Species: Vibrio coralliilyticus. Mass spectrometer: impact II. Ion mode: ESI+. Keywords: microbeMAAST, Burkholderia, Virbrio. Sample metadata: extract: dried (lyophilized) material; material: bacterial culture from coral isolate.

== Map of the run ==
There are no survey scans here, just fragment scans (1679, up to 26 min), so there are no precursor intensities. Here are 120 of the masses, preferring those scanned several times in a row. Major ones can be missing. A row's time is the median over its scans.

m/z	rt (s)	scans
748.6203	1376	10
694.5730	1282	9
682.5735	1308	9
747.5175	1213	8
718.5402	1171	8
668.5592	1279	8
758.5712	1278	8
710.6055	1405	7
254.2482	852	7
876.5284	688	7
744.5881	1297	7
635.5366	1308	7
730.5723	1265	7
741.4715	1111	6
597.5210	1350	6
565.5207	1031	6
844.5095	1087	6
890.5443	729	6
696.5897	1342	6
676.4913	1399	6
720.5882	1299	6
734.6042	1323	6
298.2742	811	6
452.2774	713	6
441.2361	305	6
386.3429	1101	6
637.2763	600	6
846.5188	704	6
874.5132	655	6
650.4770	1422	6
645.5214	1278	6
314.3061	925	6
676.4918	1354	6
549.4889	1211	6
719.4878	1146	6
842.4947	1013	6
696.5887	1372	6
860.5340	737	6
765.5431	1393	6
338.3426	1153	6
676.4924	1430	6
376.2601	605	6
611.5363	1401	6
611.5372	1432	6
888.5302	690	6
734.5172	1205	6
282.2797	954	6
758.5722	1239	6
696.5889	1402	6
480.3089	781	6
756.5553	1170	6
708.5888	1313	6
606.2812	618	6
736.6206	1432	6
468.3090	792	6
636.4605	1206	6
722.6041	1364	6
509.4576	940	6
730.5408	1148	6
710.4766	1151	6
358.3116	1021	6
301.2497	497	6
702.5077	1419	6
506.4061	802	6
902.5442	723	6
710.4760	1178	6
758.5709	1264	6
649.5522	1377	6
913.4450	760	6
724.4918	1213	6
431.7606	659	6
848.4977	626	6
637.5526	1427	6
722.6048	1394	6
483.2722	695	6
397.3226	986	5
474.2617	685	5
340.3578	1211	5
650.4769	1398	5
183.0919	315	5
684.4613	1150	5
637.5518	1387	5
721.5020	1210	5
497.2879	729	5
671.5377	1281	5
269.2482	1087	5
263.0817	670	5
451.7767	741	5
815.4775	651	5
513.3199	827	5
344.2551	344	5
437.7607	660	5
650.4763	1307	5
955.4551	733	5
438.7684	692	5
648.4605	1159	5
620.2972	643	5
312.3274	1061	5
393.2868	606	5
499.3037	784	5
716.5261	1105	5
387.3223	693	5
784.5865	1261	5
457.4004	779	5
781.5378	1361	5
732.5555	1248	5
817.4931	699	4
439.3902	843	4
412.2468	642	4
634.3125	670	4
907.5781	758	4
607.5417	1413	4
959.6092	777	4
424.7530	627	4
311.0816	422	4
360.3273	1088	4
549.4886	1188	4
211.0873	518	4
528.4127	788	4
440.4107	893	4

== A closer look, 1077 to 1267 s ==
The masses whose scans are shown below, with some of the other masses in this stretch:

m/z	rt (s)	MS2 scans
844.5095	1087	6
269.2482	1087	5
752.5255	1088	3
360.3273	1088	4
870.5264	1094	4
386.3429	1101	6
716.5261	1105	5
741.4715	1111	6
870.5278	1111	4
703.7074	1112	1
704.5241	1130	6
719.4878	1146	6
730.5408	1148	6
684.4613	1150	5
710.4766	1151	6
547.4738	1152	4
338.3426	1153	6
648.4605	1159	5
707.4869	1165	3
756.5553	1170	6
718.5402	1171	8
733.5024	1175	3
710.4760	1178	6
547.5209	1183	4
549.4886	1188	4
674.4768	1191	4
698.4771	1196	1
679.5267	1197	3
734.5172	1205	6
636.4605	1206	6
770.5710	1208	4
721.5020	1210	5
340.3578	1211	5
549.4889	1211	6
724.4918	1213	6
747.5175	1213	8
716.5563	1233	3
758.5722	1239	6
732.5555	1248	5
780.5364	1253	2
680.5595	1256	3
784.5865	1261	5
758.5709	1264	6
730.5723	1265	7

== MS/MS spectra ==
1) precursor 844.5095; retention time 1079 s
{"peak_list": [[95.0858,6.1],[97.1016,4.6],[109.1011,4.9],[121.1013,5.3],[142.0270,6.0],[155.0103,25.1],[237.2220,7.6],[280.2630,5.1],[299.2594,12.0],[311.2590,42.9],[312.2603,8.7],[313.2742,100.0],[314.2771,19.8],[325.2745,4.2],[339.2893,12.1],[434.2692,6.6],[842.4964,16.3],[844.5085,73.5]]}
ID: Small ions: 121.1013 C9H13+, 95.0858 C7H11+. No formula scored well. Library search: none.

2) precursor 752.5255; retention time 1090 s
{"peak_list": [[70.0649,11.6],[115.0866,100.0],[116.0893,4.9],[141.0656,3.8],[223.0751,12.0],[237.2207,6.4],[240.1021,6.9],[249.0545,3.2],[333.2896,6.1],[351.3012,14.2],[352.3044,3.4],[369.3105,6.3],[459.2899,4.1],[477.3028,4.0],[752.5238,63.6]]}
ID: Small ions: 115.0866 C5H11N2O+, 70.0649 C4H8N+. Ranked ion formulas (unconfirmed): C41H74N3O7S+, score 0.24. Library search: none.

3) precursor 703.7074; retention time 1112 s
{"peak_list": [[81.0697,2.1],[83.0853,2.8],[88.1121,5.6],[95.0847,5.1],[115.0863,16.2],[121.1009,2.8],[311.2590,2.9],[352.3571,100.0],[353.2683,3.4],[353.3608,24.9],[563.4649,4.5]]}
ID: The ion at 352.3571 would be the monomer if this is a proton-bound dimer. Small ions: 115.0863 C5H11N2O+, 95.0847 C7H11+, 88.1121 C5H14N+. Ranked ion formulas (unconfirmed): C46H91N2O2+, score 0.23. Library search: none.

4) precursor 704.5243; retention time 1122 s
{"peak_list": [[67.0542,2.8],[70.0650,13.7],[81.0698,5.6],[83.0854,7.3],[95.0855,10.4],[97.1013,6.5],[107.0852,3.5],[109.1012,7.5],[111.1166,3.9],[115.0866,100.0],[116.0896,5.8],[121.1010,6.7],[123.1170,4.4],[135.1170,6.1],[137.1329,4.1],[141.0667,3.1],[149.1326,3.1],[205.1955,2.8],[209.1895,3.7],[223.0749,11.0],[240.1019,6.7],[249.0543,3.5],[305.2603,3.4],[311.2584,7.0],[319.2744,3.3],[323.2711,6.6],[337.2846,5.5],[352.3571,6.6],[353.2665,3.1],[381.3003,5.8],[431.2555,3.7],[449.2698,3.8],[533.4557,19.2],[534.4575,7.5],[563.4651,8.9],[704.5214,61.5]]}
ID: Composition C38H75NO8P+; not identified further. This scan alone may not settle the call.

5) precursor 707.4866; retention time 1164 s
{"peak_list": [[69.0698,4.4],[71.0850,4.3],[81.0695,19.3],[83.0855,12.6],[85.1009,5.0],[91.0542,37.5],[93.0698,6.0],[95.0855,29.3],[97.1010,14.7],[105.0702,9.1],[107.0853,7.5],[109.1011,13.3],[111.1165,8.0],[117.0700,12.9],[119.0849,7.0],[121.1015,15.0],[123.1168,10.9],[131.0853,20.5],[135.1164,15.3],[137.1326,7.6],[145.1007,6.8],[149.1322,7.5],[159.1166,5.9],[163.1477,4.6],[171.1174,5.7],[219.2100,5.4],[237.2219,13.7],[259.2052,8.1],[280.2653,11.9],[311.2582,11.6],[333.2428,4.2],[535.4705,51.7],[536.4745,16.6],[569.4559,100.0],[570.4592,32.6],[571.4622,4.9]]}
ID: Likely formula C37H71O10P ([M+H]+, ion C37H72O10P+). Estimated probability 0.88.
Peaks: 69.0698 C5H9+; 71.0850 C5H11+; 81.0695 C6H9+; 83.0855 C6H11+; 85.1009 C6H13+; 91.0542 C7H7+; 93.0698 C7H9+; 95.0855 C7H11+; 97.1010 C7H13+; 105.0702 C8H9+; 107.0853 C8H11+; 109.1011 C8H13+; 111.1165 C8H15+; 117.0700 C9H9+; 119.0849 C9H11+; 121.1015 C9H13+; 123.1168 C9H15+; 131.0853 C10H11+; 135.1164 C10H15+; 137.1326 C10H17+; 145.1007 C11H13+; 149.1322 C11H17+; 159.1166 C12H15+; 163.1477 C12H19+; 171.1174 C13H15+; 219.2100 C16H27+; 237.2219 C16H29O+; 259.2052 C18H27O+; 311.2582 C19H35O3+; 333.2428 C21H33O3+; 535.4705 C34H63O4+ (loss of C3H9O6P); 569.4559 C30H66O7P+ (loss of C7H6O3)

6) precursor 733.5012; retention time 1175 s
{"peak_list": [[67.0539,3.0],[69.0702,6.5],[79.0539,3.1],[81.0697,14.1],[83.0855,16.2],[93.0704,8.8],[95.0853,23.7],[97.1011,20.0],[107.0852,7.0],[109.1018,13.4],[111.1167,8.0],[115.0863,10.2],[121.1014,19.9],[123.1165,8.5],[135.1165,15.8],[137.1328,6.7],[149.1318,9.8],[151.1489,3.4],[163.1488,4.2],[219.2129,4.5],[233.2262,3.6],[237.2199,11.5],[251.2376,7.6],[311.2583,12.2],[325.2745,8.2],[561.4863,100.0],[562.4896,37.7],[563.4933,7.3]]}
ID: Likely formula C39H73O10P ([M+H]+, ion C39H74O10P+). Estimated probability 1.00.
Peaks: 69.0702 C5H9+; 81.0697 C6H9+; 83.0855 C6H11+; 93.0704 C7H9+; 95.0853 C7H11+; 97.1011 C7H13+; 107.0852 C8H11+; 109.1018 C8H13+; 111.1167 C8H15+; 121.1014 C9H13+; 123.1165 C9H15+; 135.1165 C10H15+; 137.1328 C10H17+; 149.1318 C11H17+; 163.1488 C12H19+; 251.2376 C17H31O+; 311.2583 C19H35O3+; 325.2745 C20H37O3+; 561.4863 C36H65O4+ (loss of C3H9O6P)

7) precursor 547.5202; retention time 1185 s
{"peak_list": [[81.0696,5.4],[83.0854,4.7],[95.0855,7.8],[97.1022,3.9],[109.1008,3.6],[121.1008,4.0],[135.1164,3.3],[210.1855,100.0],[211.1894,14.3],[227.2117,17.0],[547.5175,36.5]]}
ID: Precursor ion composition C35H67N2O2+; no structure assigned.
Peaks: 81.0696 C6H9+; 83.0854 C6H11+; 95.0855 C7H11+; 210.1855 C13H24NO+; 227.2117 C13H27N2O+; 547.5175 C35H67N2O2+ (precursor)

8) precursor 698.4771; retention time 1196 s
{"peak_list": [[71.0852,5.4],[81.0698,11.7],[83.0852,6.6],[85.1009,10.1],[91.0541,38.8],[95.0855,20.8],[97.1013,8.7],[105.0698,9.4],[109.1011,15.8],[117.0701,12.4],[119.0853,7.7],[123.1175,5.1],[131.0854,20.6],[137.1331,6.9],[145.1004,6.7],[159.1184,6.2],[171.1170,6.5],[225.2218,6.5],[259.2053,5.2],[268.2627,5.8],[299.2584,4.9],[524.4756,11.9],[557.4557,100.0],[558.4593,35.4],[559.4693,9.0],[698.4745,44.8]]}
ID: Level 3: PE 33:4 | C38H68NO8P | [M+H]+.
Peaks: 71.0852 C5H11+; 81.0698 C6H9+; 83.0852 C6H11+; 85.1009 C6H13+; 91.0541 C7H7+; 95.0855 C7H11+; 97.1013 C7H13+; 105.0698 C8H9+; 109.1011 C8H13+; 117.0701 C9H9+; 119.0853 C9H11+; 123.1175 C9H15+; 131.0854 C10H11+; 137.1331 C10H17+; 145.1004 C11H13+; 171.1170 C13H15+; 225.2218 C15H29O+; 259.2053 C18H27O+; 268.2627 C17H34NO+; 299.2584 C18H35O3+; 557.4557 C36H61O4+ (loss of C2H8NO4P); 559.4693 C36H63O4+ (loss of C2H6NO4P); 698.4745 C38H69NO8P+ (precursor)

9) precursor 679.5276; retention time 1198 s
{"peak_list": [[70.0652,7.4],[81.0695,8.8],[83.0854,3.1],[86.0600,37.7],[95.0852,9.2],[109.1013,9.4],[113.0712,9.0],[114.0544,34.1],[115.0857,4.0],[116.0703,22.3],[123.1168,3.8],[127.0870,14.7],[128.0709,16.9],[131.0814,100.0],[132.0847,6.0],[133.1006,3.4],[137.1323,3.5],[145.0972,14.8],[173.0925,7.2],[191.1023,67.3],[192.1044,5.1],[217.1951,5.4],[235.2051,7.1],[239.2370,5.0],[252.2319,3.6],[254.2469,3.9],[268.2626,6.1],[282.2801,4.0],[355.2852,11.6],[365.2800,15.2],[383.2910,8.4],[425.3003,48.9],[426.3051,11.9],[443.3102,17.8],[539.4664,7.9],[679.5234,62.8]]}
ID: Small ions: 145.0972 C6H13N2O2+, 131.0814 C5H11N2O2+, 128.0709 C6H10NO2+, 127.0870 C6H11N2O+, 116.0703 C5H10NO2+, 114.0544 C5H8NO2+, 113.0712 C5H9N2O+, 109.1013 C8H13+, 95.0852 C7H11+, 86.0600 C4H8NO+, 81.0695 C6H9+, 70.0652 C4H8N+. Ranked ion formulas (unconfirmed): C39H71N2O7+, score 0.37. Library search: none.

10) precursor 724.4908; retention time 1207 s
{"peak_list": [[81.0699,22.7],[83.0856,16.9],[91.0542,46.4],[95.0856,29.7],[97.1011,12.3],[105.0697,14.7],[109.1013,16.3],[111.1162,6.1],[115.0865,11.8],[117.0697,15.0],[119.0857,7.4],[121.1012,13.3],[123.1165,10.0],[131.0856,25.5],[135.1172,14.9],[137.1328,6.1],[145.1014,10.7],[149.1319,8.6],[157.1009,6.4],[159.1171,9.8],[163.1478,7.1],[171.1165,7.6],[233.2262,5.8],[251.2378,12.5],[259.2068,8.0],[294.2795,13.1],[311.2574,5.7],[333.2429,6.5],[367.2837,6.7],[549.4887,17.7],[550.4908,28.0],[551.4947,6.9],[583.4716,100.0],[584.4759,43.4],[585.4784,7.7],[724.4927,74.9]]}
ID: phosphatidylethanolamine; PE 35:5; C40H70NO8P; [M+H]+.
Peaks: 81.0699 C6H9+; 83.0856 C6H11+; 91.0542 C7H7+; 95.0856 C7H11+; 97.1011 C7H13+; 105.0697 C8H9+; 109.1013 C8H13+; 111.1162 C8H15+; 117.0697 C9H9+; 119.0857 C9H11+; 121.1012 C9H13+; 123.1165 C9H15+; 131.0856 C10H11+; 135.1172 C10H15+; 137.1328 C10H17+; 145.1014 C11H13+; 149.1319 C11H17+; 157.1009 C12H13+; 159.1171 C12H15+; 163.1478 C12H19+; 171.1165 C13H15+; 233.2262 C17H29+; 251.2378 C17H31O+; 259.2068 C18H27O+; 294.2795 C19H36NO+; 311.2574 C19H35O3+; 333.2429 C21H33O3+; 367.2837 C22H39O4+; 549.4887 C35H65O4+ (loss of C5H6NO4P); 583.4716 C38H63O4+ (loss of C2H8NO4P); 724.4927 C40H71NO8P+ (precursor)

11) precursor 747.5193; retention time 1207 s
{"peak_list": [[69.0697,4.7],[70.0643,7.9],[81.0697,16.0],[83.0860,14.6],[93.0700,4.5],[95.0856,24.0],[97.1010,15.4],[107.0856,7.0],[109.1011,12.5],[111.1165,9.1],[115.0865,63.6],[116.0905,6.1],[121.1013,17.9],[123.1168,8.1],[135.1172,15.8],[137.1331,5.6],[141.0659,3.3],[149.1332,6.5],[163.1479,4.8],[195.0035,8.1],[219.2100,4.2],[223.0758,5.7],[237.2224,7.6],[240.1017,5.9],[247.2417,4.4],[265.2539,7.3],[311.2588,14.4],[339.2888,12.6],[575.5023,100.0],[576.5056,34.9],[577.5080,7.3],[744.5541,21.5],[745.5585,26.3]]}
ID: Likely formula C40H75O10P ([M+H]+, ion C40H76O10P+). Estimated probability 0.97. Likely class: Glycerophospholipids.
Peaks: 69.0697 C5H9+; 81.0697 C6H9+; 83.0860 C6H11+; 93.0700 C7H9+; 95.0856 C7H11+; 97.1010 C7H13+; 107.0856 C8H11+; 109.1011 C8H13+; 111.1165 C8H15+; 121.1013 C9H13+; 123.1168 C9H15+; 135.1172 C10H15+; 137.1331 C10H17+; 149.1332 C11H17+; 163.1479 C12H19+; 219.2100 C16H27+; 223.0758 C15H11O2+; 247.2417 C18H31+; 311.2588 C19H35O3+; 339.2888 C21H39O3+; 575.5023 C37H67O4+ (loss of C3H9O6P)

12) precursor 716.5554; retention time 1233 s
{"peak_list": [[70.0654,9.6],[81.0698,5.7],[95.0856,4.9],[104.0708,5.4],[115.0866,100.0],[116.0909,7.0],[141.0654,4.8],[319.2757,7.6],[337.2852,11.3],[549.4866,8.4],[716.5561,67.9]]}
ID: Small ions: 115.0866 C5H11N2O+, 104.0708 C4H10NO2+, 81.0698 C6H9+, 70.0654 C4H8N+. No formula scored well. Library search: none.

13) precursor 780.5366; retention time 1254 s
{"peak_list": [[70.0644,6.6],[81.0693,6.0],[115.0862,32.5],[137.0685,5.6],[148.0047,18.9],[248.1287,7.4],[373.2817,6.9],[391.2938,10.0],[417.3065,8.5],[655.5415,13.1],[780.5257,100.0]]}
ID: Small ions: 115.0862 C5H11N2O+, 81.0693 C6H9+, 70.0644 C4H8N+. No formula scored well. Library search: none.

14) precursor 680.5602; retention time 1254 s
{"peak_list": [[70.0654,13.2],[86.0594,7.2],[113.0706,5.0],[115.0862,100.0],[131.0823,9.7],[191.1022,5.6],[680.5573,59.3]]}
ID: Small ions: 115.0862 C5H11N2O+, 113.0706 C5H9N2O+, 86.0594 C4H8NO+, 70.0654 C4H8N+. No formula scored well. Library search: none.

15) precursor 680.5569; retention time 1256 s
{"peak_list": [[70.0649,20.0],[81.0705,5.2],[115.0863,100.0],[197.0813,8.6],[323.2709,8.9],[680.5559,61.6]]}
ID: Small ions: 115.0863 C5H11N2O+, 81.0705 C6H9+, 70.0649 C4H8N+. No formula scored well. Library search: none.

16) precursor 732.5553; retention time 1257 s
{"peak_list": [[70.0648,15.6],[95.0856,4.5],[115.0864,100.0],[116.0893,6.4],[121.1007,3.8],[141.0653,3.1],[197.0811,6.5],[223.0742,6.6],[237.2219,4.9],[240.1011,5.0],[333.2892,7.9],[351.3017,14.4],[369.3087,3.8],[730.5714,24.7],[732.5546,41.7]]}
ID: Small ions: 115.0864 C5H11N2O+, 70.0648 C4H8N+. No formula scored well. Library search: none.

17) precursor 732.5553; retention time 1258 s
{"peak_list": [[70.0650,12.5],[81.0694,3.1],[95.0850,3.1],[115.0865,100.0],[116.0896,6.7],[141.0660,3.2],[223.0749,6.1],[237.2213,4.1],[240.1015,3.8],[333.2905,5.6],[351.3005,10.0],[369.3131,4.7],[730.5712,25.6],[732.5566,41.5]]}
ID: Small ions: 115.0865 C5H11N2O+, 70.0650 C4H8N+. No formula scored well. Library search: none.

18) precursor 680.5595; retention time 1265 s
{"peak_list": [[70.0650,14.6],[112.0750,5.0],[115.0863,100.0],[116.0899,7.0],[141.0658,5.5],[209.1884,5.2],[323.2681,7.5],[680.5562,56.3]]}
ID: Small ions: 141.0658 C6H9N2O2+, 115.0863 C5H11N2O+, 70.0650 C4H8N+. No formula scored well. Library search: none.

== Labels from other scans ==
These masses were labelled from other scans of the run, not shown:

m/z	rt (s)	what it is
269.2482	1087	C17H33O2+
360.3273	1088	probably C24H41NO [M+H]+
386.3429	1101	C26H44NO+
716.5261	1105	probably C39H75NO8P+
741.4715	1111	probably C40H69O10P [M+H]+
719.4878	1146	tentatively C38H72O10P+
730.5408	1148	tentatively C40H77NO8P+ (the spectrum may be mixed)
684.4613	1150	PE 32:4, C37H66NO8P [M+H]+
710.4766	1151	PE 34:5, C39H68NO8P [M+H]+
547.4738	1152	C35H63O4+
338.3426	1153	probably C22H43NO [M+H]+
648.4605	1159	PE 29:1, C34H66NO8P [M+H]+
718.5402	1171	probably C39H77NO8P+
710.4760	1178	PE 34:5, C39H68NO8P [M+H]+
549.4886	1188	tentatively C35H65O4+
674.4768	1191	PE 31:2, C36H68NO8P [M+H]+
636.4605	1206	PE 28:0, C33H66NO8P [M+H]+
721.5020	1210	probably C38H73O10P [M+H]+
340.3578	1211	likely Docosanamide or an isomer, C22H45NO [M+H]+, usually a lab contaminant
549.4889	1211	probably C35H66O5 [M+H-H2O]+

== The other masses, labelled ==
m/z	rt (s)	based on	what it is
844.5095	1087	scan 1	unknown
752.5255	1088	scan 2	unknown
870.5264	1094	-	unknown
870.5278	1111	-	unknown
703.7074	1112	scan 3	unknown
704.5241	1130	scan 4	probably C38H75NO8P+
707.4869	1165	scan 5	probably C37H71O10P [M+H]+
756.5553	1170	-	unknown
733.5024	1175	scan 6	probably C39H73O10P [M+H]+
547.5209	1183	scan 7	C35H67N2O2+
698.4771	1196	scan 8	PE 33:4, C38H68NO8P [M+H]+
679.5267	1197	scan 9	unknown
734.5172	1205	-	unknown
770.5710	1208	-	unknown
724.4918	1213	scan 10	PE 35:5, C40H70NO8P [M+H]+
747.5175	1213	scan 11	probably C40H75O10P [M+H]+
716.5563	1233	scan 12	unknown
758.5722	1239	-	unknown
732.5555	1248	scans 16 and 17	unknown
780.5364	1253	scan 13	unknown
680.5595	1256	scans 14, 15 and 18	unknown
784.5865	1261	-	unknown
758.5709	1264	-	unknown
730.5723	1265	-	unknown